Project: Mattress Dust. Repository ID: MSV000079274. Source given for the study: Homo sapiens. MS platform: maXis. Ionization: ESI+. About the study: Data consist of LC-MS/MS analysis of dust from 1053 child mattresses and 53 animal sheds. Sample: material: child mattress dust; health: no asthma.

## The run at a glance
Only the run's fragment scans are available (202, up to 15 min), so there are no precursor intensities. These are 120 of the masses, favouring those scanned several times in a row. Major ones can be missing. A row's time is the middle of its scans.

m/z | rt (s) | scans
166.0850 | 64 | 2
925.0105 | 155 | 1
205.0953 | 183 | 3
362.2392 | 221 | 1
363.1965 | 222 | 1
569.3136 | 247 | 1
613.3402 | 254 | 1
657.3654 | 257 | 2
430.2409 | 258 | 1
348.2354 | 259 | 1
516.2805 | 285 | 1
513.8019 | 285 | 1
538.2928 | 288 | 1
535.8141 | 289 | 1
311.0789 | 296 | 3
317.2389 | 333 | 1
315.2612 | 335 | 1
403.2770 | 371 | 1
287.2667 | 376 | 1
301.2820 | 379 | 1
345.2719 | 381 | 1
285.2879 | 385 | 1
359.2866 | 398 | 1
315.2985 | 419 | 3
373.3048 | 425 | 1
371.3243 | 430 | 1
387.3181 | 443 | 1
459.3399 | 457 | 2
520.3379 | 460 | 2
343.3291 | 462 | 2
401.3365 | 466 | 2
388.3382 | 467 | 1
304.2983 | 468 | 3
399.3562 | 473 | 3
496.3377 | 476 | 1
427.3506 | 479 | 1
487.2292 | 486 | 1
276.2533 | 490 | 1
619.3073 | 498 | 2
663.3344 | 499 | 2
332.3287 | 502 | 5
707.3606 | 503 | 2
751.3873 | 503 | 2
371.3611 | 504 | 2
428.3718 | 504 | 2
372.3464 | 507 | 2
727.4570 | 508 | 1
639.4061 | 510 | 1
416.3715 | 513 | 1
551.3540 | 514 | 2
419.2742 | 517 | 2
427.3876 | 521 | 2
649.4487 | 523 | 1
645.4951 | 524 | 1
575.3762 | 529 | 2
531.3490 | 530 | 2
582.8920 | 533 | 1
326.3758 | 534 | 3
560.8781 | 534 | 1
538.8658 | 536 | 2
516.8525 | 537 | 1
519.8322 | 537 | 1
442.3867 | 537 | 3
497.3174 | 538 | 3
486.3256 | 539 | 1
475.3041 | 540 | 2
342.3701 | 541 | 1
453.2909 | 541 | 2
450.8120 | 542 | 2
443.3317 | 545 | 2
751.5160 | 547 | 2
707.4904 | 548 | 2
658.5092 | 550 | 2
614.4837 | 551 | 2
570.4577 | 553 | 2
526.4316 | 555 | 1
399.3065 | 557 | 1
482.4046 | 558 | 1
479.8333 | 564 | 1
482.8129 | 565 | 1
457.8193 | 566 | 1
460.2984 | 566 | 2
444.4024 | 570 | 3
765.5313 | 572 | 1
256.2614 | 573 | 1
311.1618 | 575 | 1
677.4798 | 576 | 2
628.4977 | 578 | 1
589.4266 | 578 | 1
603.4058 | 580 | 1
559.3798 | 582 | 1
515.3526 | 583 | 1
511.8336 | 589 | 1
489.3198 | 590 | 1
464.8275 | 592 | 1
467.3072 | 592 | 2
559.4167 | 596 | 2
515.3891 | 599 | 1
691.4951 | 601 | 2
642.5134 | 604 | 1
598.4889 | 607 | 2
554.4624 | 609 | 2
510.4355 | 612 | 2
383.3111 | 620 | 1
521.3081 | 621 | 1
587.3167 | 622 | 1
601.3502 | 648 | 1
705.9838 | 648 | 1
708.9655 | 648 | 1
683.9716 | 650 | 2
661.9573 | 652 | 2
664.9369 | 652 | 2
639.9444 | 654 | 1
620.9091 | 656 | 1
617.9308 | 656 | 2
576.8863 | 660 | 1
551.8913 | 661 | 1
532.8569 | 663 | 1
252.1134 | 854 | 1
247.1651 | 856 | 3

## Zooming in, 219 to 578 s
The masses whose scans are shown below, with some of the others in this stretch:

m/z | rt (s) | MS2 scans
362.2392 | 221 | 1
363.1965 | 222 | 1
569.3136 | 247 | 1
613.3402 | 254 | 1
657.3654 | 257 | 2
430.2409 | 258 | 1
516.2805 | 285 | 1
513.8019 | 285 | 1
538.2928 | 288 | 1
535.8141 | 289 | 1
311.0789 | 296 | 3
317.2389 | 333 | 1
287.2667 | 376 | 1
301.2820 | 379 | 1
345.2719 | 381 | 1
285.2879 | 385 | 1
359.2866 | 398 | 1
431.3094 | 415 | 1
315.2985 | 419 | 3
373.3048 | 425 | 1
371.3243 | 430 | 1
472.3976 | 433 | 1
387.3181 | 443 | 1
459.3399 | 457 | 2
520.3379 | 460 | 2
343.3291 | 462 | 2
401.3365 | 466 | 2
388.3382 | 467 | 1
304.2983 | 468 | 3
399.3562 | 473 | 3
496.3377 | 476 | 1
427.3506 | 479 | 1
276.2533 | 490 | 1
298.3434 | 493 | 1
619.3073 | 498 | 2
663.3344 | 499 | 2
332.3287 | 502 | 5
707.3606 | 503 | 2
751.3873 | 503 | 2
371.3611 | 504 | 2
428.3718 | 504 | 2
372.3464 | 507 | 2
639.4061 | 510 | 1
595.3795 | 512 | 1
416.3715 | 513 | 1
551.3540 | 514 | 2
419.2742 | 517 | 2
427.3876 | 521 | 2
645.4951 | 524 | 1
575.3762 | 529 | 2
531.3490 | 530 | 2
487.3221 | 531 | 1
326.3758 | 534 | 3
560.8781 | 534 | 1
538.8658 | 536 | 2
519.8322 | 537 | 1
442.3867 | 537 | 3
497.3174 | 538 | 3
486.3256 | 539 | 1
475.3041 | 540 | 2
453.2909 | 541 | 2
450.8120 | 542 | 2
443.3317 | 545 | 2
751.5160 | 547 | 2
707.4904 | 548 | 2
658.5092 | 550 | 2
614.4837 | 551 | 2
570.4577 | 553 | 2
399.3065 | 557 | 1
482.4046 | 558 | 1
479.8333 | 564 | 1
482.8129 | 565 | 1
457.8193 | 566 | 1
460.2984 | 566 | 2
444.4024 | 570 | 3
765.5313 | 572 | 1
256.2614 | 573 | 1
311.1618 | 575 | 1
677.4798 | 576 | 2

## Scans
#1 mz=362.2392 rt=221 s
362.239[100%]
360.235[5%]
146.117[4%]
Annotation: Composition C18H33N3NaO3+; not identified further. This ion alone may not settle the call.

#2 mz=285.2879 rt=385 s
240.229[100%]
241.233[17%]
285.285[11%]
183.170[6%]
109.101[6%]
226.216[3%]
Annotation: Composition C17H37N2O+; not identified further. A better scan would help confirm this. Much of the strong signal is not assigned to this ion.

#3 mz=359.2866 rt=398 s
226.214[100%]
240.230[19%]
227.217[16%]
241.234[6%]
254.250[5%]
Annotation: Ion C19H39N2O4+, likely [M+H]+ of C19H38N2O4; structure open. Estimated probability 0.73.
Peak formulas, by exact mass: m/z 254.250 C16H32NO+; m/z 240.230 C15H30NO+; m/z 226.214 C14H28NO+
Candidates for C19H38N2O4 [M+H]+, with the chance of each: CCCCCCCCCCCC(=O)NCCN(CCO)C(C)C(=O)O: 14%; CCCCCCCCCCCC(=O)NCCN(CCO)CCC(=O)O: 11%; other: 75%

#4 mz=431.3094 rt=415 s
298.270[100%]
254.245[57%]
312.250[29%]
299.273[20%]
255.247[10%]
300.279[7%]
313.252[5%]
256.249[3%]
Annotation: Tentatively CCCCCCCCCCCCCC(=O)N(CCO)CCN(CC(=O)O)CC(=O)O or a related isomer (C22H42N2O6, [M+H]+). Estimated probability 0.68. Class: Carboxylic acids and derivatives.
Peak formulas, by exact mass: m/z 312.250 C18H34NO3+; m/z 298.270 C18H36NO2+; m/z 254.245 C16H32NO+

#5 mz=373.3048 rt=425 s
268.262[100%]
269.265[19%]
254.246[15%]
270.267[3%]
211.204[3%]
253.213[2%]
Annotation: [M+H]+ of C20H40N2O4; probably CCCCCCCCCCCCCC(=O)NCCN(CCO)CC(=O)O or a near isomer. Estimated probability 0.76. Class: Carboxylic acids and derivatives. A better scan would help confirm this.
Peak formulas, by exact mass: m/z 268.262 C17H34NO+; m/z 254.246 C16H32NO+

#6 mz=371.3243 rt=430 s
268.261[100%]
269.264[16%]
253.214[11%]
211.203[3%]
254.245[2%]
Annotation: Tentative composition C21H43N2O3+. Estimated probability 0.73.
Peak formulas, by exact mass: m/z 268.261 C17H34NO+; m/z 253.214 C16H29O2+

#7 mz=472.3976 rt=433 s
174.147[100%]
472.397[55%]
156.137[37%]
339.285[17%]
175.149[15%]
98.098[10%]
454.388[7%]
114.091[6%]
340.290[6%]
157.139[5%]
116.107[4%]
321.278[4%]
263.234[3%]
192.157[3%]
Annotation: Tentative composition C27H54NO5+. Estimated probability 0.56.
Peak formulas, by exact mass: m/z 472.397 C27H54NO5+ (precursor); m/z 454.388 C27H52NO4+ (H2O lost); m/z 174.147 C9H20NO2+; m/z 156.137 C9H18NO+; m/z 116.107 C6H14NO+; m/z 114.091 C6H12NO+; m/z 98.098 C6H12N+

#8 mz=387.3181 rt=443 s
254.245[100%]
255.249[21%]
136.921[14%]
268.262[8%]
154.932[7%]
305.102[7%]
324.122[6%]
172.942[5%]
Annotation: Tentative composition C21H43N2O4+. Estimated probability 0.64.
Peak formulas, by exact mass: m/z 268.262 C17H34NO+; m/z 254.245 C16H32NO+
Candidates for C21H42N2O4 [M+H]+, with the chance of each: CCCCCCCCCCCCCC(=O)NCCN(CCO)CCC(=O)O: 36%; CCCCCCCCCCCCCC(=O)NCCN(CCO)C(C)C(=O)O: 10%; other: 54%

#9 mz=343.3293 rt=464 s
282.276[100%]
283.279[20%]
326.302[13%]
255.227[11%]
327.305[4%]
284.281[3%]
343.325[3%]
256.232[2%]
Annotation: Ion C20H43N2O2+, likely [M+H]+ of C20H42N2O2; structure open. Estimated probability 0.99.
Peak formulas, by exact mass: m/z 326.302 C20H40NO2+ (NH3 lost); m/z 282.276 C18H36NO+ (C2H7NO lost)

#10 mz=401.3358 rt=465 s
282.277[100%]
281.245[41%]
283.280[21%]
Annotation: Tentatively CCCCCCCCCCCCCCCC(=O)NCCN(CCO)CC(=O)O or a related isomer (C22H44N2O4, [M+H]+). Estimated probability 0.62. Class: Carboxylic acids and derivatives.
Peak formulas, by exact mass: m/z 282.277 C18H36NO+; m/z 281.245 C18H33O2+

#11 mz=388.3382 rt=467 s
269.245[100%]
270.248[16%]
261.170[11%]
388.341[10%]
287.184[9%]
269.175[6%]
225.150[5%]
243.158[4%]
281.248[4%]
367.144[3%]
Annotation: Tentative composition C22H46NO4+. A better scan would help confirm this. Estimated probability 0.68.
Peak formulas, by exact mass: m/z 388.341 C22H46NO4+ (precursor); m/z 269.245 C17H33O2+

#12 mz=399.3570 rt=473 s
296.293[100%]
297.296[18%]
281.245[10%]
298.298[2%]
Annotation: [M+H]+ of C23H46N2O3; probably pendecamaine, CCCCCCCCCCCCCCCC(=O)NCCC[N+](C)(C)CC(=O)[O-] or a near isomer. Estimated probability 0.80. Class: Carboxylic acids and derivatives.
Peak formulas, by exact mass: m/z 296.293 C19H38NO+; m/z 281.245 C18H33O2+

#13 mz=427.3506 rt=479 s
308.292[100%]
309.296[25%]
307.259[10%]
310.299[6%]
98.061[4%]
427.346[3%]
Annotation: Tentatively CCCCCCCCC=CCCCCCCCC(=O)NCCN(CCO)CC(=O)O or a related isomer (C24H46N2O4, [M+H]+). Estimated probability 0.67. Class: Carboxylic acids and derivatives.
Peak formulas, by exact mass: m/z 308.292 C20H38NO+; m/z 307.259 C15H35N2O4+

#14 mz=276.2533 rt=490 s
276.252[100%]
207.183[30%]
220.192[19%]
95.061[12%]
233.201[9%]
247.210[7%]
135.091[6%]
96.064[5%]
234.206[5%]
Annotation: Neutral losses: C3H6 to 234.206, C4H8 to 220.192.

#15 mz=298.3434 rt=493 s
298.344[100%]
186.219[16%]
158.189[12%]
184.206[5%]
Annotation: Composition C20H44N+; not identified further. Estimated probability 1.00. Class: Organonitrogen compounds.
Peak formulas, by exact mass: m/z 298.344 C20H44N+ (precursor); m/z 184.206 C12H26N+; m/z 158.189 C10H24N+

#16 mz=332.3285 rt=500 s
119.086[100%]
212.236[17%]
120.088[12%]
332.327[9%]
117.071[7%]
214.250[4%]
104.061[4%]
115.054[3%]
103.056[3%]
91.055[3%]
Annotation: Tentatively dodecyl-[(4-ethylphenyl)methyl]-dimethylazanium, CCCCCCCCCCCC[N+](C)(C)Cc1ccc(CC)cc1 or a related isomer (C23H42N, [M]+). Estimated probability 0.59.
Peak formulas, by exact mass: m/z 214.250 C14H32N+; m/z 212.236 C14H30N+; m/z 119.086 C9H11+; m/z 117.071 C9H9+

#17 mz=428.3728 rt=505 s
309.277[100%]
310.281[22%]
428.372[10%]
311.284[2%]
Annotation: Tentatively CCCCCCCCC=CCCCCCCCC(=O)OCC[N+](C)(CCO)CCO or a related isomer (C25H50NO4, [M]+). Estimated probability 0.59.
Peak formulas, by exact mass: m/z 428.372 C25H50NO4+ (precursor); m/z 309.277 C20H37O2+

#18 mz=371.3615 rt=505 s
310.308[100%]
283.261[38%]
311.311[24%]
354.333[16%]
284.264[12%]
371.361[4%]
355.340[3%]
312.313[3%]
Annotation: Ion C22H47N2O2+, likely [M+H]+ of C22H46N2O2; structure open. Estimated probability 0.99.
Peak formulas, by exact mass: m/z 371.361 C22H47N2O2+ (precursor); m/z 354.333 C22H44NO2+ (NH3 lost); m/z 310.308 C20H40NO+ (C2H7NO lost); m/z 283.261 C18H35O2+ (C4H12N2 lost)

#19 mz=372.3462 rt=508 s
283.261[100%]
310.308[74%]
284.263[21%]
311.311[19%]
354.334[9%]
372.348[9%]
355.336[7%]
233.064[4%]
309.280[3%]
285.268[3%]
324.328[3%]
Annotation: Ion C22H46NO3+, likely [M+H]+ of C22H45NO3; structure open. Estimated probability 0.82.
Peak formulas, by exact mass: m/z 372.348 C22H46NO3+ (precursor); m/z 354.334 C22H44NO2+ (H2O lost); m/z 310.308 C20H40NO+ (C2H6O2 lost); m/z 283.261 C18H35O2+ (C4H11NO lost)
Candidates for C22H46NO3 [M]+, with the chance of each: 2-hexadecanoyloxyethyl-(2-hydroxyethyl)-dimethylazanium, CCCCCCCCCCCCCCCC(=O)OCC[N+](C)(C)CCO: 11%; other: 89%

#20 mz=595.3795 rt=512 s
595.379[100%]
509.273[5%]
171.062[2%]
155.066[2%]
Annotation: Tentative composition C33H55O9+. A better scan would help confirm this. Estimated probability 0.87.
Peak formulas, by exact mass: m/z 595.379 C33H55O9+ (precursor); m/z 509.273 C27H41O9+ (C6H14 lost)
Candidates for C33H54O9 [M+H]+, with the chance of each: CC(C)CCC(O)C(C)C1C(OC2OC(CO)C(O)C(O)C2O)CC2C3CC=C4CC(O)CCC4(C)C3CC(=O)C21C: 16%; other: 84%

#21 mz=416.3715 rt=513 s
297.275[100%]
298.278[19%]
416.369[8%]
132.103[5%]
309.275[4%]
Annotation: Tentative composition C24H50NO4+. Estimated probability 0.62.
Peak formulas, by exact mass: m/z 416.369 C24H50NO4+ (precursor); m/z 297.275 C19H37O2+; m/z 132.103 C6H14NO2+

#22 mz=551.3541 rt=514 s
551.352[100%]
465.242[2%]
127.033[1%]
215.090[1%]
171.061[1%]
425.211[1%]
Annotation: Tentative composition C31H51O8+. A better scan would help confirm this.

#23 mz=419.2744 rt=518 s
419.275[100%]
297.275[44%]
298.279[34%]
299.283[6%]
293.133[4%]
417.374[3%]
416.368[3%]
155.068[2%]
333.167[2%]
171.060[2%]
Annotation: Tentative composition C23H40NaO5+. This ion alone may not settle the call. Estimated probability 0.67.
Peak formulas, by exact mass: m/z 419.275 C23H40NaO5+ (precursor); m/z 297.275 C19H37O2+; m/z 293.133 C14H22NaO5+; m/z 155.068 C6H12NaO3+

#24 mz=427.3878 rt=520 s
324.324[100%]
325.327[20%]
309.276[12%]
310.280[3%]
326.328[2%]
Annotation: Tentatively carboxymethyl-dimethyl-[3-(octadecanoylamino)propyl]azanium, CCCCCCCCCCCCCCCCCC(=O)NCCC[N+](C)(C)CC(=O)[O-] or a related isomer (C25H50N2O3, [M+H]+). Estimated probability 0.69.
Peak formulas, by exact mass: m/z 324.324 C21H42NO+; m/z 309.276 C20H37O2+

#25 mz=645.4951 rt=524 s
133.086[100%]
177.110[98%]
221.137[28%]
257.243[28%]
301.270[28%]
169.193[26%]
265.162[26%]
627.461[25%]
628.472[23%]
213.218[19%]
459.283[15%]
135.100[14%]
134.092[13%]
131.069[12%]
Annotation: Neutral losses: NH3 to 628.472. By mass alone: 135.100 C6H15O3+.

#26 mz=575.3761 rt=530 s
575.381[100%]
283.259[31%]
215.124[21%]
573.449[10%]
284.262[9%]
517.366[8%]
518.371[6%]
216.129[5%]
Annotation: Composition C28H56NaO10+; not identified further. This ion alone may not settle the call.

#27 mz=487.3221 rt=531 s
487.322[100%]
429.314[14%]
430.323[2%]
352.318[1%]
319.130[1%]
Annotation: [M+Na]+ of C24H48O8; probably 3,6,9,12,15,18-Hexaoxatriacontanoic acid, CCCCCCCCCCCCOCCOCCOCCOCCOCCOCC(=O)O or a near isomer. A better scan would help confirm this. Estimated probability 0.70.
Peak formulas, by exact mass: m/z 487.322 C24H48NaO8+ (precursor); m/z 429.314 C22H46NaO6+ (C2H2O2 lost)

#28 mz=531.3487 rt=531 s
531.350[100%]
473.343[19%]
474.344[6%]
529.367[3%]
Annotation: Tentatively CCCCCCCCCCCCOCCOCCOCCOCCOCCOCCOCC(=O)O or a related isomer (C26H52O9, [M+Na]+). Estimated probability 0.65. Class: Carboxylic acids and derivatives. A better scan would help confirm this.

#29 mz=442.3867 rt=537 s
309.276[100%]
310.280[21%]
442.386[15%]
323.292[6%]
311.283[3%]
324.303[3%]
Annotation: Tentative composition C26H52NO4+. A better scan would help confirm this. Estimated probability 0.85.
Peak formulas, by exact mass: m/z 442.386 C26H52NO4+ (precursor); m/z 323.292 C21H39O2+; m/z 309.276 C20H37O2+

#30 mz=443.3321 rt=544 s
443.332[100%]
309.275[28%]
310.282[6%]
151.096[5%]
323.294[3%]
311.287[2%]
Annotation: Ion C23H48NaO6+, likely [M+Na]+ of C23H48O6; structure open. This ion alone may not settle the call. Estimated probability 0.76.
Peak formulas, by exact mass: m/z 443.332 C23H48NaO6+ (precursor); m/z 309.275 C18H38NaO2+; m/z 151.096 C6H15O4+

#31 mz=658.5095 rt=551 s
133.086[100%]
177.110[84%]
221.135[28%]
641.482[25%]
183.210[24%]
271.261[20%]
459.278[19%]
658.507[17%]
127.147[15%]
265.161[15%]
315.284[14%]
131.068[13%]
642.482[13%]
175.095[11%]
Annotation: Tentatively C13-Alcohol-10-ethoxylate, CCCCCCCCCCCCCOCCOCCOCCOCCOCCOCCOCCOCCOCCOCCO or a related isomer (C33H68O11, [M+NH4]+). Estimated probability 0.52. Class: Organooxygen compounds.
Peak formulas, by exact mass: m/z 658.507 C33H72NO11+ (precursor); m/z 642.482 C32H68NO11+ (CH4 lost); m/z 641.482 C33H69O11+ (NH3 lost); m/z 459.278 C20H43O11+; m/z 271.261 C17H35O2+; m/z 183.210 C13H27+; m/z 177.110 C8H17O4+; m/z 175.095 C8H15O4+; m/z 133.086 C6H13O3+; m/z 127.147 C9H19+
Candidates for C33H68O11 [M+NH4]+, with the chance of each: C13-Alcohol-10-ethoxylate, CCCCCCCCCCCCCOCCOCCOCCOCCOCCOCCOCCOCCOCCOCCO: 41%; CC(C)CCCCCCCCCCOCCOCCOCCOCCOCCOCCOCCOCCOCCOCCO: 4%; other: 55%

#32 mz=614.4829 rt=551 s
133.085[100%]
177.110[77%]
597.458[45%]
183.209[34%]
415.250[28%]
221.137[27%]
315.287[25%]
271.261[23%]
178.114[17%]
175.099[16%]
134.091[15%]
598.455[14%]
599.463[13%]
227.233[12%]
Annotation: Tentatively CCCCCCCCCCCCCOCCOCCOCCOCCOCCOCCOCCOCCOCCO or a related isomer (C31H64O10, [M+NH4]+). Estimated probability 0.51. Class: Organooxygen compounds.
Peak formulas, by exact mass: m/z 598.455 C30H64NO10+ (CH4 lost); m/z 597.458 C31H65O10+ (NH3 lost); m/z 415.250 C18H39O10+; m/z 315.287 C19H39O3+; m/z 271.261 C17H35O2+; m/z 221.137 C10H21O5+; m/z 183.209 C13H27+; m/z 133.085 C6H13O3+
Candidates for C31H64O10 [M+NH4]+, with the chance of each: CCCCCCCCCCCCCOCCOCCOCCOCCOCCOCCOCCOCCOCCO: 37%; CC(C)CCCCCCCCCCOCCOCCOCCOCCOCCOCCOCCOCCOCCO: 6%; CCCCCCCCCCC(C)COCCOCCOCCOCCOCCOCCOCCOCCOCCO: 4%; other: 53%

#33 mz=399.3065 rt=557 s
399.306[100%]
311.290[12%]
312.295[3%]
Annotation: Composition C21H44NaO5+; not identified further. This ion alone may not settle the call.

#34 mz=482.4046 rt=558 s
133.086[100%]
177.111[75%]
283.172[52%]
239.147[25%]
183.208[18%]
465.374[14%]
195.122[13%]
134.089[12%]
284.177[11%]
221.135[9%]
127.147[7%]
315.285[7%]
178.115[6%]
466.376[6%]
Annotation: Ion C25H56NO7+, likely [M+NH4]+ of C25H52O7; structure open. Estimated probability 0.87. Class: Organooxygen compounds.
Peak formulas, by exact mass: m/z 465.374 C25H53O7+ (NH3 lost); m/z 283.172 C12H27O7+; m/z 239.147 C10H23O6+; m/z 195.122 C8H19O5+; m/z 127.147 C9H19+
Candidates for C25H52O7 [M+NH4]+, with the chance of each: CCCCCCCCCCCCCOCCOCCOCCOCCOCCOCCO: 24%; CCCCCCCCCCCC(C)OCCOCCOCCOCCOCCOCCO (in silico): 8%; other: 68%

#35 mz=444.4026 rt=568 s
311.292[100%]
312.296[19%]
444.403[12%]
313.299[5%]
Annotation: Tentative composition C26H54NO4+. Estimated probability 0.68.
Peak formulas, by exact mass: m/z 444.403 C26H54NO4+ (precursor); m/z 311.292 C20H39O2+
Candidates for C26H54NO4 [M]+, with the chance of each: CCCCCCCCCCCCCCCCCC(=O)OCC[N+](C)(C)CCOCCO (in silico): 11%; other: 89%

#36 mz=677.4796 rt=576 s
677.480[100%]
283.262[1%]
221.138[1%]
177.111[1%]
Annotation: Tentatively CCCCCCCCCCCCCCOCCOCCOCCOCCOCCOCCOCCOCCOCCOCCO or a related isomer (C34H70O11, [M+Na]+). This ion alone may not settle the call. Estimated probability 0.50.
Peak formulas, by exact mass: m/z 677.480 C34H70NaO11+ (precursor); m/z 283.262 C18H35O2+; m/z 221.138 C10H21O5+; m/z 177.111 C8H17O4+

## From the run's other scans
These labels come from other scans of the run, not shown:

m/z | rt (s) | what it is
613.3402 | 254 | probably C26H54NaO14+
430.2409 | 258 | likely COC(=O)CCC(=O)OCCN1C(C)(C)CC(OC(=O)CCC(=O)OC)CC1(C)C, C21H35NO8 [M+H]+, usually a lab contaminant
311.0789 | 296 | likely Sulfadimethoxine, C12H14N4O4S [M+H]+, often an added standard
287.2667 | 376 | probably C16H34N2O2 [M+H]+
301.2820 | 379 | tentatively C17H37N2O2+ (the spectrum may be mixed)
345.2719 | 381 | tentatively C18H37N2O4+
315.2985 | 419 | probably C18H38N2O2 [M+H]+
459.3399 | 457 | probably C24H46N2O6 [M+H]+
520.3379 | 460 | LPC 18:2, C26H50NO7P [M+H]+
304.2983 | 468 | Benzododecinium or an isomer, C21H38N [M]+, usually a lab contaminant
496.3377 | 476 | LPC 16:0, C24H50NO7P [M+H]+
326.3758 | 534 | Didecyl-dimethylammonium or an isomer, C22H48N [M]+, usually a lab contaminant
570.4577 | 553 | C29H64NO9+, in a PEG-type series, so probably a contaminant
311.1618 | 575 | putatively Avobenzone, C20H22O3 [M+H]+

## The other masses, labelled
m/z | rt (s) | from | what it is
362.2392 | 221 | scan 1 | probably C18H33N3NaO3+
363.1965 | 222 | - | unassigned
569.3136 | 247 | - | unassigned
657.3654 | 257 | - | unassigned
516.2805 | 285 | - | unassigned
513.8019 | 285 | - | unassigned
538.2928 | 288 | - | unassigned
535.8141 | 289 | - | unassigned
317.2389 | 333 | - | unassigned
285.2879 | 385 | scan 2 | probably C17H37N2O+ (the spectrum may be mixed)
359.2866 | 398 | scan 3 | probably C19H38N2O4 [M+H]+
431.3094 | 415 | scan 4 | tentatively CCCCCCCCCCCCCC(=O)N(CCO)CCN(CC(=O)O)CC(=O)O or an isomer, C22H42N2O6 [M+H]+, usually a lab contaminant
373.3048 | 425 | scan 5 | likely CCCCCCCCCCCCCC(=O)NCCN(CCO)CC(=O)O or an isomer, C20H40N2O4 [M+H]+, usually a lab contaminant
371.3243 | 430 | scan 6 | tentatively C21H43N2O3+
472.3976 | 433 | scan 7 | tentatively C27H54NO5+
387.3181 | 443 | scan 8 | tentatively C21H43N2O4+
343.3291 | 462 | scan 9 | probably C20H42N2O2 [M+H]+
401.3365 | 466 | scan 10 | tentatively CCCCCCCCCCCCCCCC(=O)NCCN(CCO)CC(=O)O or an isomer, C22H44N2O4 [M+H]+, usually a lab contaminant
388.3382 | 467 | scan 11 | tentatively C22H46NO4+
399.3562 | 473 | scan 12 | likely pendecamaine or an isomer, C23H46N2O3 [M+H]+, usually a lab contaminant
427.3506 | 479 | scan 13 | tentatively CCCCCCCCC=CCCCCCCCC(=O)NCCN(CCO)CC(=O)O or an isomer, C24H46N2O4 [M+H]+, usually a lab contaminant
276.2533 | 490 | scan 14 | unassigned
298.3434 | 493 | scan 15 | C20H44N+
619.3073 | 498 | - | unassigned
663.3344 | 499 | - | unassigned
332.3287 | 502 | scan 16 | tentatively dodecyl-[(4-ethylphenyl)methyl]-dimethylazanium or an isomer, C23H42N [M]+, usually a lab contaminant
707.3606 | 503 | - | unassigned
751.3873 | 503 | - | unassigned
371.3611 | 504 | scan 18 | probably C22H46N2O2 [M+H]+
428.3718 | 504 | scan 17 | tentatively CCCCCCCCC=CCCCCCCCC(=O)OCC[N+](C)(CCO)CCO or an isomer, C25H50NO4 [M]+, usually a lab contaminant
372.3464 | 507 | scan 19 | probably C22H45NO3 [M+H]+
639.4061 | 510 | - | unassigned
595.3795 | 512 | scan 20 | tentatively C33H55O9+
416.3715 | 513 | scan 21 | tentatively C24H50NO4+
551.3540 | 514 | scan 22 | tentatively C31H51O8+
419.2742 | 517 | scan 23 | tentatively C23H40NaO5+
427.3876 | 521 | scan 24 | tentatively carboxymethyl-dimethyl-[3-(octadecanoylamino)propyl]azanium or an isomer, C25H50N2O3 [M+H]+, usually a lab contaminant
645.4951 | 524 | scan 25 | unassigned
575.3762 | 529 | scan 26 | probably C28H56NaO10+
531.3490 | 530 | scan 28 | tentatively CCCCCCCCCCCCOCCOCCOCCOCCOCCOCCOCC(=O)O or an isomer, C26H52O9 [M+Na]+, usually a lab contaminant
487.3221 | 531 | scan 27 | likely 3,6,9,12,15,18-Hexaoxatriacontanoic acid or an isomer, C24H48O8 [M+Na]+, usually a lab contaminant
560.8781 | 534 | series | probably a PEG-type polymer or detergent, one of a series with steps of C2H4O
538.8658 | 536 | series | probably a PEG-type polymer or detergent, one of a series with steps of C2H4O
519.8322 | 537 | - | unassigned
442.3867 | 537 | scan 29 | tentatively C26H52NO4+
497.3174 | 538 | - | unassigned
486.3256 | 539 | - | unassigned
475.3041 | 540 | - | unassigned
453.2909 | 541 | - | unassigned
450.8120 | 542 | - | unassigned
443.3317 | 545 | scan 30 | probably C23H48O6 [M+Na]+
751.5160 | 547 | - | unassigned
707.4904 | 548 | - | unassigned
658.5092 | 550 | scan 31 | tentatively C13-Alcohol-10-ethoxylate or an isomer, C33H68O11 [M+NH4]+, usually a lab contaminant
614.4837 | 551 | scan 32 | tentatively CCCCCCCCCCCCCOCCOCCOCCOCCOCCOCCOCCOCCOCCO or an isomer, C31H64O10 [M+NH4]+, usually a lab contaminant
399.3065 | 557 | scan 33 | probably C21H44NaO5+
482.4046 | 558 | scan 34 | probably C25H52O7 [M+NH4]+, in a PEG-type series, so probably a contaminant
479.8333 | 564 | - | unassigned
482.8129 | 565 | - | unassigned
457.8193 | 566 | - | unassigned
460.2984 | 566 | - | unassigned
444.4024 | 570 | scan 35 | tentatively C26H54NO4+
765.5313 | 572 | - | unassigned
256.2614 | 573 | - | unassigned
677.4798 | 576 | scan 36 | tentatively CCCCCCCCCCCCCCOCCOCCOCCOCCOCCOCCOCCOCCOCCOCCO or an isomer, C34H70O11 [M+Na]+, usually a lab contaminant